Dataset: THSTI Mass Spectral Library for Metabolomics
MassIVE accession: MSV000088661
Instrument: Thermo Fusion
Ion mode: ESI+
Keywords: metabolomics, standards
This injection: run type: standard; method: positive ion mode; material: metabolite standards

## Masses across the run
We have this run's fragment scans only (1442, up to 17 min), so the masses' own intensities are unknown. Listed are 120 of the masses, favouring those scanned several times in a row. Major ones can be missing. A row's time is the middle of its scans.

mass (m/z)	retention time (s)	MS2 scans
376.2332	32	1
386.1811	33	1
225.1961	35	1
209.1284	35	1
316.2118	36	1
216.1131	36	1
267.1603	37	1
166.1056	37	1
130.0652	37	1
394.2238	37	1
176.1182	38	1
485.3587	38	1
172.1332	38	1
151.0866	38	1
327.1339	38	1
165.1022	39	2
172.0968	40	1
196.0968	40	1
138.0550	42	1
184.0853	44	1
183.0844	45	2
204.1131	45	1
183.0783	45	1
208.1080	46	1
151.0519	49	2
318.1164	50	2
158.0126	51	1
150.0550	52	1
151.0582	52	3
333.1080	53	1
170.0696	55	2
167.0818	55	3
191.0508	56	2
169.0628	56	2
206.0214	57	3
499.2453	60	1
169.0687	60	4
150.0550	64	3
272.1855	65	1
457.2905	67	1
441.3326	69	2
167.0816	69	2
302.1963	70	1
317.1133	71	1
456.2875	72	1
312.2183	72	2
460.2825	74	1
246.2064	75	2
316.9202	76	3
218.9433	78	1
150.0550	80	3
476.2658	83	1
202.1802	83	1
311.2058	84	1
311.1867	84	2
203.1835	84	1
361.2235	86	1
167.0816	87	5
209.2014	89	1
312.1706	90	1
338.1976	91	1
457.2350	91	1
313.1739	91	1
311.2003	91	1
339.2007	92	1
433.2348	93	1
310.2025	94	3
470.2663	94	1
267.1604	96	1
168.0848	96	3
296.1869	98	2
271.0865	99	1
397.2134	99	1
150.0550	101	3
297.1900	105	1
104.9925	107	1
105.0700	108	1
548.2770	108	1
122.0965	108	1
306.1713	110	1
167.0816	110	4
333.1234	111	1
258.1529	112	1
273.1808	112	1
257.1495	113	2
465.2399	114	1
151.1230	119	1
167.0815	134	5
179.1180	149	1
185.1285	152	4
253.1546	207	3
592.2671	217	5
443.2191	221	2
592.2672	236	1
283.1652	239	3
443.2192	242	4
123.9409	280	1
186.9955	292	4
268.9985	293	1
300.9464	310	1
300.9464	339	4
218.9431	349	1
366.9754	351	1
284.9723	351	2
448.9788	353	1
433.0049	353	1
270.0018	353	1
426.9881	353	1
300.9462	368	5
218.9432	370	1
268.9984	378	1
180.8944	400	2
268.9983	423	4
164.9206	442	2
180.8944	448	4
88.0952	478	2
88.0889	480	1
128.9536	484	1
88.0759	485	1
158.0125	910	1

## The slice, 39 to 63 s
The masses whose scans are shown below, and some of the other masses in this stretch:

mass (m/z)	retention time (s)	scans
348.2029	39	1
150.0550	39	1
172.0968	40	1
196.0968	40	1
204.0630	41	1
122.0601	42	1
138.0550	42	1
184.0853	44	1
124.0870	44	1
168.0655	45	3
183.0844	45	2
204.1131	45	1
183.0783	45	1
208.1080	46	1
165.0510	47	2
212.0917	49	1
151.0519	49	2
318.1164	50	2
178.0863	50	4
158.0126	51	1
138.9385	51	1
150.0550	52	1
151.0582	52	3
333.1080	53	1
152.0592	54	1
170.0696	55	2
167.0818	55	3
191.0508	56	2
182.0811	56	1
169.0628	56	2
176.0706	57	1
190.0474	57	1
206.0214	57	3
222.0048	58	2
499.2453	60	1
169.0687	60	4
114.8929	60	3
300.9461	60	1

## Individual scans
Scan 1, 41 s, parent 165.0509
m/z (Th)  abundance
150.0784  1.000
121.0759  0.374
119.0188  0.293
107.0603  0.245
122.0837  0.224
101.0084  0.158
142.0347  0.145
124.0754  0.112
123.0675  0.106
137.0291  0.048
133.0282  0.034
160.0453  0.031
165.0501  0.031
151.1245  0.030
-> No confident match or formula.

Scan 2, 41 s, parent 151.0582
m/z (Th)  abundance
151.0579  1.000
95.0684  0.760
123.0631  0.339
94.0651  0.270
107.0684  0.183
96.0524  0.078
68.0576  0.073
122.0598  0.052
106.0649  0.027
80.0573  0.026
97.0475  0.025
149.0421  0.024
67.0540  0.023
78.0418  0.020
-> Ion formula C8H8NO2+; adduct and structure open. What was isolated is the M+1 isotope of that ion.

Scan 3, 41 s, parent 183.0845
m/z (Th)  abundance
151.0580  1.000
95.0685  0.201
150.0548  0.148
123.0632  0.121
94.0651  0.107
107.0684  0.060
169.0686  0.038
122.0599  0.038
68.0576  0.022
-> Ion formula C9H12NO3+; adduct and structure open. What was isolated is the M+1 isotope of that ion.

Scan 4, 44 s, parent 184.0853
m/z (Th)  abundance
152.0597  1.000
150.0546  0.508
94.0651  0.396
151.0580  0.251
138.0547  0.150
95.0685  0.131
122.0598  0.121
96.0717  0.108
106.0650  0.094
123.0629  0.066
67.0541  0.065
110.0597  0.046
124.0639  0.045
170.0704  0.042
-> Precursor loses CH4O to 152.0597. Small ions: 138.0547 C7H8NO2+, 122.0598 C7H8NO+, 106.0650 C7H8N+, 94.0651 C6H8N+, 67.0541 C5H7+.

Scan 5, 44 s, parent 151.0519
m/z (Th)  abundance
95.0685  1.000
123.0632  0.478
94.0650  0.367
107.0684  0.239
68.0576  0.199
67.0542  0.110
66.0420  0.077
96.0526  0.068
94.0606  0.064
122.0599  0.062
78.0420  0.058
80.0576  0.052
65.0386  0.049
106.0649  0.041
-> Small ions: 67.0542 C5H7+.

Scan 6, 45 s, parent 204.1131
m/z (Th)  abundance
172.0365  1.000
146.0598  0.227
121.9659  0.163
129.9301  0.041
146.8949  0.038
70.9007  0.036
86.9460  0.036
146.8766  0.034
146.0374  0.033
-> Tentative composition C11H14N3O+. This scan alone may not settle the call.

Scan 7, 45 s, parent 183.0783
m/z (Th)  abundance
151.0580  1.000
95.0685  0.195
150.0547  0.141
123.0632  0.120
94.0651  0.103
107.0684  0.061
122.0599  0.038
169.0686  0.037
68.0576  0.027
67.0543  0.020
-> Tentative composition C11H12NaO+. This ion alone may not settle the call. Much of the strong signal is not assigned to this ion.

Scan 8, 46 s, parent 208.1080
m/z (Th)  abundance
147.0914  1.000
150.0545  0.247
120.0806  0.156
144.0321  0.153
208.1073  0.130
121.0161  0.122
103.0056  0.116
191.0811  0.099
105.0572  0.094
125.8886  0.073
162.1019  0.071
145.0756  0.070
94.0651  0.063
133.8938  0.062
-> Likely formula C10H13N3O2 ([M+H]+, ion C10H14N3O2+).
Peak formulas, by exact mass:
- 94.0651 = C6H8N+
- 120.0806 = C8H10N+ loss of C2H4N2O2
- 145.0756 = C9H9N2+ loss of CH5NO2
- 147.0914 = C9H11N2+ loss of CH3NO2
- 150.0545 = C8H8NO2+ loss of C2H6N2
- 162.1019 = C9H12N3+ loss of CH2O2
- 191.0811 = C10H11N2O2+ loss of NH3
- 208.1073 = C10H14N3O2+ (precursor)

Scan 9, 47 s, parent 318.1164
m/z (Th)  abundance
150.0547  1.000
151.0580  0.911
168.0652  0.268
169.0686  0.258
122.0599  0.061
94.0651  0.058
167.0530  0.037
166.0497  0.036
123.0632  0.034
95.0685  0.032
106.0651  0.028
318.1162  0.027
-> Ranked ion formulas (unconfirmed): C17H20NO3S+ 0.68. Top candidate: [M+H]+ of C17H19NO3S. If C17H20NO3S+: peaks explained: 169.0686 C9H13OS+, 168.0652 C8H10NO3+, 151.0580 C9H11S+, 150.0547 C8H8NO2+, 122.0599 C7H8NO+, 94.0651 C6H8N+.

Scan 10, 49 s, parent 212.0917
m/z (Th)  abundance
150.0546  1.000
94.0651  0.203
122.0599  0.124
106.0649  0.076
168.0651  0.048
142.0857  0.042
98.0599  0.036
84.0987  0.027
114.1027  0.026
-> Ion formula C10H14NO4+; adduct and structure open.
Peak formulas, by exact mass:
- 94.0651 = C6H8N+
- 106.0649 = C7H8N+
- 122.0599 = C7H8NO+ loss of C3H6O3
- 142.0857 = C7H12NO2+ loss of C3H2O2
- 150.0546 = C8H8NO2+ loss of C2H6O2
- 168.0651 = C8H10NO3+ loss of C2H4O

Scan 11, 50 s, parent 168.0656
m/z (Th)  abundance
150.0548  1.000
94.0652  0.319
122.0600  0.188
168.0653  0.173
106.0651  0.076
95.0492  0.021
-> Ion formula C8H10NO3+; adduct and structure open. Class: Pyridines and derivatives.
Peak formulas, by exact mass:
- 94.0652 = C6H8N+ loss of C2H2O3
- 106.0651 = C7H8N+ loss of CH2O3
- 122.0600 = C7H8NO+ loss of CH2O2
- 150.0548 = C8H8NO2+ loss of H2O
- 168.0653 = C8H10NO3+ (precursor)

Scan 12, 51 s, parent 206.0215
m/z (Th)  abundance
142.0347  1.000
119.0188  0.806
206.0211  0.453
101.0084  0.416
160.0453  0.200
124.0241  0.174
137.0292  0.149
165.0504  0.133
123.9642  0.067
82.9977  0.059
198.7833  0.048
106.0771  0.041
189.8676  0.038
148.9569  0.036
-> Ion formula C8H9KNO3+; adduct and structure open. This ion alone may not settle the call. Much of the strong signal is not assigned to this ion.

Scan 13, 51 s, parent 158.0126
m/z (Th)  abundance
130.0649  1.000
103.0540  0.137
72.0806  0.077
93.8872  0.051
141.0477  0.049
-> Unknown.

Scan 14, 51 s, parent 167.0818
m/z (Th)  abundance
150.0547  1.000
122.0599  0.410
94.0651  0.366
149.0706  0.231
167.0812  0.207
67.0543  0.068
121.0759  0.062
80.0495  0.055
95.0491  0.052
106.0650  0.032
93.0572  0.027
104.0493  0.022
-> Likely formula C8H10N2O2 ([M+H]+, ion C8H11N2O2+).
Peak formulas, by exact mass:
- 67.0543 = C5H7+
- 80.0495 = C5H6N+ loss of C3H5NO2
- 94.0651 = C6H8N+ loss of C2H3NO2
- 95.0491 = C6H7O+ loss of C2H4N2O
- 121.0759 = C7H9N2+ loss of CH2O2
- 122.0599 = C7H8NO+ loss of CH3NO
- 149.0706 = C8H9N2O+ loss of H2O
- 150.0547 = C8H8NO2+ loss of NH3
- 167.0812 = C8H11N2O2+ (precursor)
Structure candidates for C8H10N2O2 [M+H]+, most likely first:
- 5-(hydroxymethyl)-4-methanimidoyl-2-methylpyridin-3-ol, Cc1ncc(CO)c(C=N)c1O 12%
- Cc1ncc(CN)c(C=O)c1O (in silico) 3%
- other 85%

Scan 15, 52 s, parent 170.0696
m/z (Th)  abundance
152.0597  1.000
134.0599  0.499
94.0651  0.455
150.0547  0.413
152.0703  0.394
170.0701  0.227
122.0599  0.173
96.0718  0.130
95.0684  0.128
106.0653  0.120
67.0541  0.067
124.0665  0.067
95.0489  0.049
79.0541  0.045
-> Precursor loses H2O to 152.0597. Small ions: 122.0599 C7H8NO+, 106.0653 C7H8N+, 94.0651 C6H8N+, 67.0541 C5H7+.

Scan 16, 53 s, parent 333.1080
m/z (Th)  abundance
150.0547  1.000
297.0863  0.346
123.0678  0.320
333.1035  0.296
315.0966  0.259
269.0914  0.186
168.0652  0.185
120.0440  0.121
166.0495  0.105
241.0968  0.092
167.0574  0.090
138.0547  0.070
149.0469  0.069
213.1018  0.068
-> Likely formula C16H16N2O6 ([M+H]+, ion C16H17N2O6+). Class: Pyridines and derivatives.
Peak formulas, by exact mass:
- 120.0440 = C7H6NO+
- 123.0678 = C7H9NO+•
- 138.0547 = C7H8NO2+
- 150.0547 = C8H8NO2+
- 166.0495 = C8H8NO3+
- 168.0652 = C8H10NO3+
- 213.1018 = C13H13N2O+
- 241.0968 = C14H13N2O2+ loss of C2H4O4
- 269.0914 = C15H13N2O3+ loss of CH2O2 + H2O
- 297.0863 = C16H13N2O4+ loss of 2 H2O

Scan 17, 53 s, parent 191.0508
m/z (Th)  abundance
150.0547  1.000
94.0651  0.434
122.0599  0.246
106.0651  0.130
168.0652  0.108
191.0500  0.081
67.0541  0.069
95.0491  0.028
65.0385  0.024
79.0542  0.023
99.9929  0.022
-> Small ions: 67.0541 C5H7+.

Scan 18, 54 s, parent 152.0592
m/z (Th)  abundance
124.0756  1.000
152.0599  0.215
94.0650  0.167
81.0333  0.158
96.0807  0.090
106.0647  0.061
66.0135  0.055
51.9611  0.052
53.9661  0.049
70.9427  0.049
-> Small ions: 106.0647 C7H8N+, 94.0650 C6H8N+, 81.0333 C5H5O+.

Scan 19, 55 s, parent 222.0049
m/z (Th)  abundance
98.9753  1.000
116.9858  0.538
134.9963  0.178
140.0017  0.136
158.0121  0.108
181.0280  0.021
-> Likely calcium adduct ion: CaC6H9NO4Na+.

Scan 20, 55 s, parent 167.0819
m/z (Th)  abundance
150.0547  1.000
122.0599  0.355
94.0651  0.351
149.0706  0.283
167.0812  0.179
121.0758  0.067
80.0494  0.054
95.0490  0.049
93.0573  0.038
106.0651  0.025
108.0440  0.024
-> Likely formula C8H10N2O2 ([M+H]+, ion C8H11N2O2+).
Peak formulas, by exact mass:
- 80.0494 = C5H6N+ loss of C3H5NO2
- 94.0651 = C6H8N+ loss of C2H3NO2
- 95.0490 = C6H7O+ loss of C2H4N2O
- 121.0758 = C7H9N2+ loss of CH2O2
- 122.0599 = C7H8NO+ loss of CH3NO
- 149.0706 = C8H9N2O+ loss of H2O
- 150.0547 = C8H8NO2+ loss of NH3
- 167.0812 = C8H11N2O2+ (precursor)
Structure candidates for C8H10N2O2 [M+H]+, most likely first:
- 5-(hydroxymethyl)-4-methanimidoyl-2-methylpyridin-3-ol, Cc1ncc(CO)c(C=N)c1O 12%
- Cc1ncc(CN)c(C=O)c1O (in silico) 3%
- other 85%

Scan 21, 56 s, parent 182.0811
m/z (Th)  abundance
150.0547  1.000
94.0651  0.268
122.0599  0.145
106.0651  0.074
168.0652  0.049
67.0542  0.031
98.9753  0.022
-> Likely formula C9H11NO3 ([M+H]+, ion C9H12NO3+).
Peak formulas, by exact mass:
- 94.0651 = C6H8N+ loss of C3H4O3
- 106.0651 = C7H8N+ loss of C2H4O3
- 122.0599 = C7H8NO+ loss of C2H4O2
- 150.0547 = C8H8NO2+ loss of CH4O
- 168.0652 = C8H10NO3+ loss of CH2
Structure candidates for C9H11NO3 [M+H]+, most likely first:
- 3-hydroxy-5-(methoxymethyl)-2-methylpyridine-4-carbaldehyde, COCc1cnc(C)c(O)c1C=O 13%
- 1-methoxy-6-methyl-1,3-dihydrofuro[3,4-c]pyridin-7-ol, COC1OCc2cnc(C)c(O)c21 7%
- other 80%

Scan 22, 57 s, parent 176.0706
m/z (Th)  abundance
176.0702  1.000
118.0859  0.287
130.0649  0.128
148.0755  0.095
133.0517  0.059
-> Tentative composition C10H10NO2+.

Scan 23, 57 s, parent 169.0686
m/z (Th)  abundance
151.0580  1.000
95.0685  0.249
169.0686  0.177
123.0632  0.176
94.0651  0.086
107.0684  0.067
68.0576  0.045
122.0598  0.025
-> Ion formula C8H10NO3+; adduct and structure open. What was isolated is the M+1 isotope of that ion.

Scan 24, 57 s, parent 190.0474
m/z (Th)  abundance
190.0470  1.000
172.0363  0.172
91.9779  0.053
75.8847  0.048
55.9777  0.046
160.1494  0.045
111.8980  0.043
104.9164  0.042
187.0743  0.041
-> Ion formula C8H9NNaO3+; adduct and structure open. This ion alone may not settle the call.

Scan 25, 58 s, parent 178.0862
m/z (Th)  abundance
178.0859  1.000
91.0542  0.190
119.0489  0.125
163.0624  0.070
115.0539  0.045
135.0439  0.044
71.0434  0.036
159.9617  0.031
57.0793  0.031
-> Ion formula C10H12NO2+; adduct and structure open.
Peak formulas, by exact mass:
- 91.0542 = C7H7+ loss of C3H5NO2
- 115.0539 = C9H7+ loss of CH5NO2
- 119.0489 = C8H7O+ loss of C2H5NO
- 135.0439 = C8H7O2+ loss of C2H5N
- 163.0624 = C9H9NO2+•
- 178.0859 = C10H12NO2+ (precursor)

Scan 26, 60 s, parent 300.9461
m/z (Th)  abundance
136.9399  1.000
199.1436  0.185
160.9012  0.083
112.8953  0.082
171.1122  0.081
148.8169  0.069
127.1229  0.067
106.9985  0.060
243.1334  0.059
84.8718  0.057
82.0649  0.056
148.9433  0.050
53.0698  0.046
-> Likely salt cluster ion: C6H9O6Na2K2+. This scan alone may not settle the call.

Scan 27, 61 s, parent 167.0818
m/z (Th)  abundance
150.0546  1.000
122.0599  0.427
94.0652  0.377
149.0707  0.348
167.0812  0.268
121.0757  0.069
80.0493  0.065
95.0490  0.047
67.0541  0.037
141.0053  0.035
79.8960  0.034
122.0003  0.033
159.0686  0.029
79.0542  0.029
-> Likely formula C8H10N2O2 ([M+H]+, ion C8H11N2O2+).
Peak formulas, by exact mass:
- 80.0493 = C5H6N+ loss of C3H5NO2
- 94.0652 = C6H8N+ loss of C2H3NO2
- 95.0490 = C6H7O+ loss of C2H4N2O
- 121.0757 = C7H9N2+ loss of CH2O2
- 122.0599 = C7H8NO+ loss of CH3NO
- 149.0707 = C8H9N2O+ loss of H2O
- 150.0546 = C8H8NO2+ loss of NH3
- 167.0812 = C8H11N2O2+ (precursor)
Structure candidates for C8H10N2O2 [M+H]+, most likely first:
- 5-(hydroxymethyl)-4-methanimidoyl-2-methylpyridin-3-ol, Cc1ncc(CO)c(C=N)c1O 12%
- Cc1ncc(CN)c(C=O)c1O (in silico) 3%
- other 85%

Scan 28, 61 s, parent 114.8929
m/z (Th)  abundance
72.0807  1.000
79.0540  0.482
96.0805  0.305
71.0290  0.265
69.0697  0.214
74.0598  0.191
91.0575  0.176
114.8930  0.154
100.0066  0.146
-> No confident match or formula.

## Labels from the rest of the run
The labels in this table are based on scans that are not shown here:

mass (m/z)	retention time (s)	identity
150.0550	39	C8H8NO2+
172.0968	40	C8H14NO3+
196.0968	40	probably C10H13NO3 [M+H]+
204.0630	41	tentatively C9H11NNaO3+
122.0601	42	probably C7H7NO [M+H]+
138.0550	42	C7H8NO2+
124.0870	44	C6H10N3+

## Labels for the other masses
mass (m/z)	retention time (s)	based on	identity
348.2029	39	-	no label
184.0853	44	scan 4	no label
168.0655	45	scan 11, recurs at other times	C8H10NO3+ (perhaps background, or a peak's tail)
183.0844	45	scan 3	perhaps an isotope peak of C9H12NO3+
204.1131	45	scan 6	tentatively C11H14N3O+
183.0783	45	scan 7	tentatively C11H12NaO+ (the spectrum may be mixed)
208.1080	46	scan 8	probably C10H13N3O2 [M+H]+
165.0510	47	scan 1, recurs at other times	no label (perhaps background, or a peak's tail)
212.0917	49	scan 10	C10H14NO4+
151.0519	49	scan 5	no label
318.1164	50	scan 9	no label
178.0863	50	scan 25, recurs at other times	C10H12NO2+ (perhaps background, or a peak's tail)
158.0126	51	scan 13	no label
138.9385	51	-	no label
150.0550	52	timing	probably [M+H-NH3]+ of the molecule that gives 167.0818 (C8H10N2O2)
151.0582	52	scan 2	perhaps an isotope peak of C8H8NO2+
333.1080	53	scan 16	probably C16H16N2O6 [M+H]+
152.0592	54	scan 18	no label
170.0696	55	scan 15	no label
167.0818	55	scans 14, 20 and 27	probably C8H10N2O2 [M+H]+
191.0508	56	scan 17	no label
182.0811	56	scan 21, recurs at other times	probably C9H11NO3 [M+H]+ (perhaps background, or a peak's tail)
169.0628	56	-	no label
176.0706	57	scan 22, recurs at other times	tentatively C10H10NO2+ (perhaps background, or a peak's tail)
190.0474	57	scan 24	probably C8H9NNaO3+
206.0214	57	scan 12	probably C8H9KNO3+ (the spectrum may be mixed)
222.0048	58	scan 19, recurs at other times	probably a calcium adduct ion (perhaps background, or a peak's tail)
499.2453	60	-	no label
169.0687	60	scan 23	perhaps an isotope peak of C8H10NO3+
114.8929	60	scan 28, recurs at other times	no label (perhaps background, or a peak's tail)
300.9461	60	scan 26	probably a salt cluster ion

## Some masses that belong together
- At 55 s, 2 masses probably come from one molecule, C8H10N2O2: 167.0818 [M+H]+ and 150.0550 [M+H-NH3]+.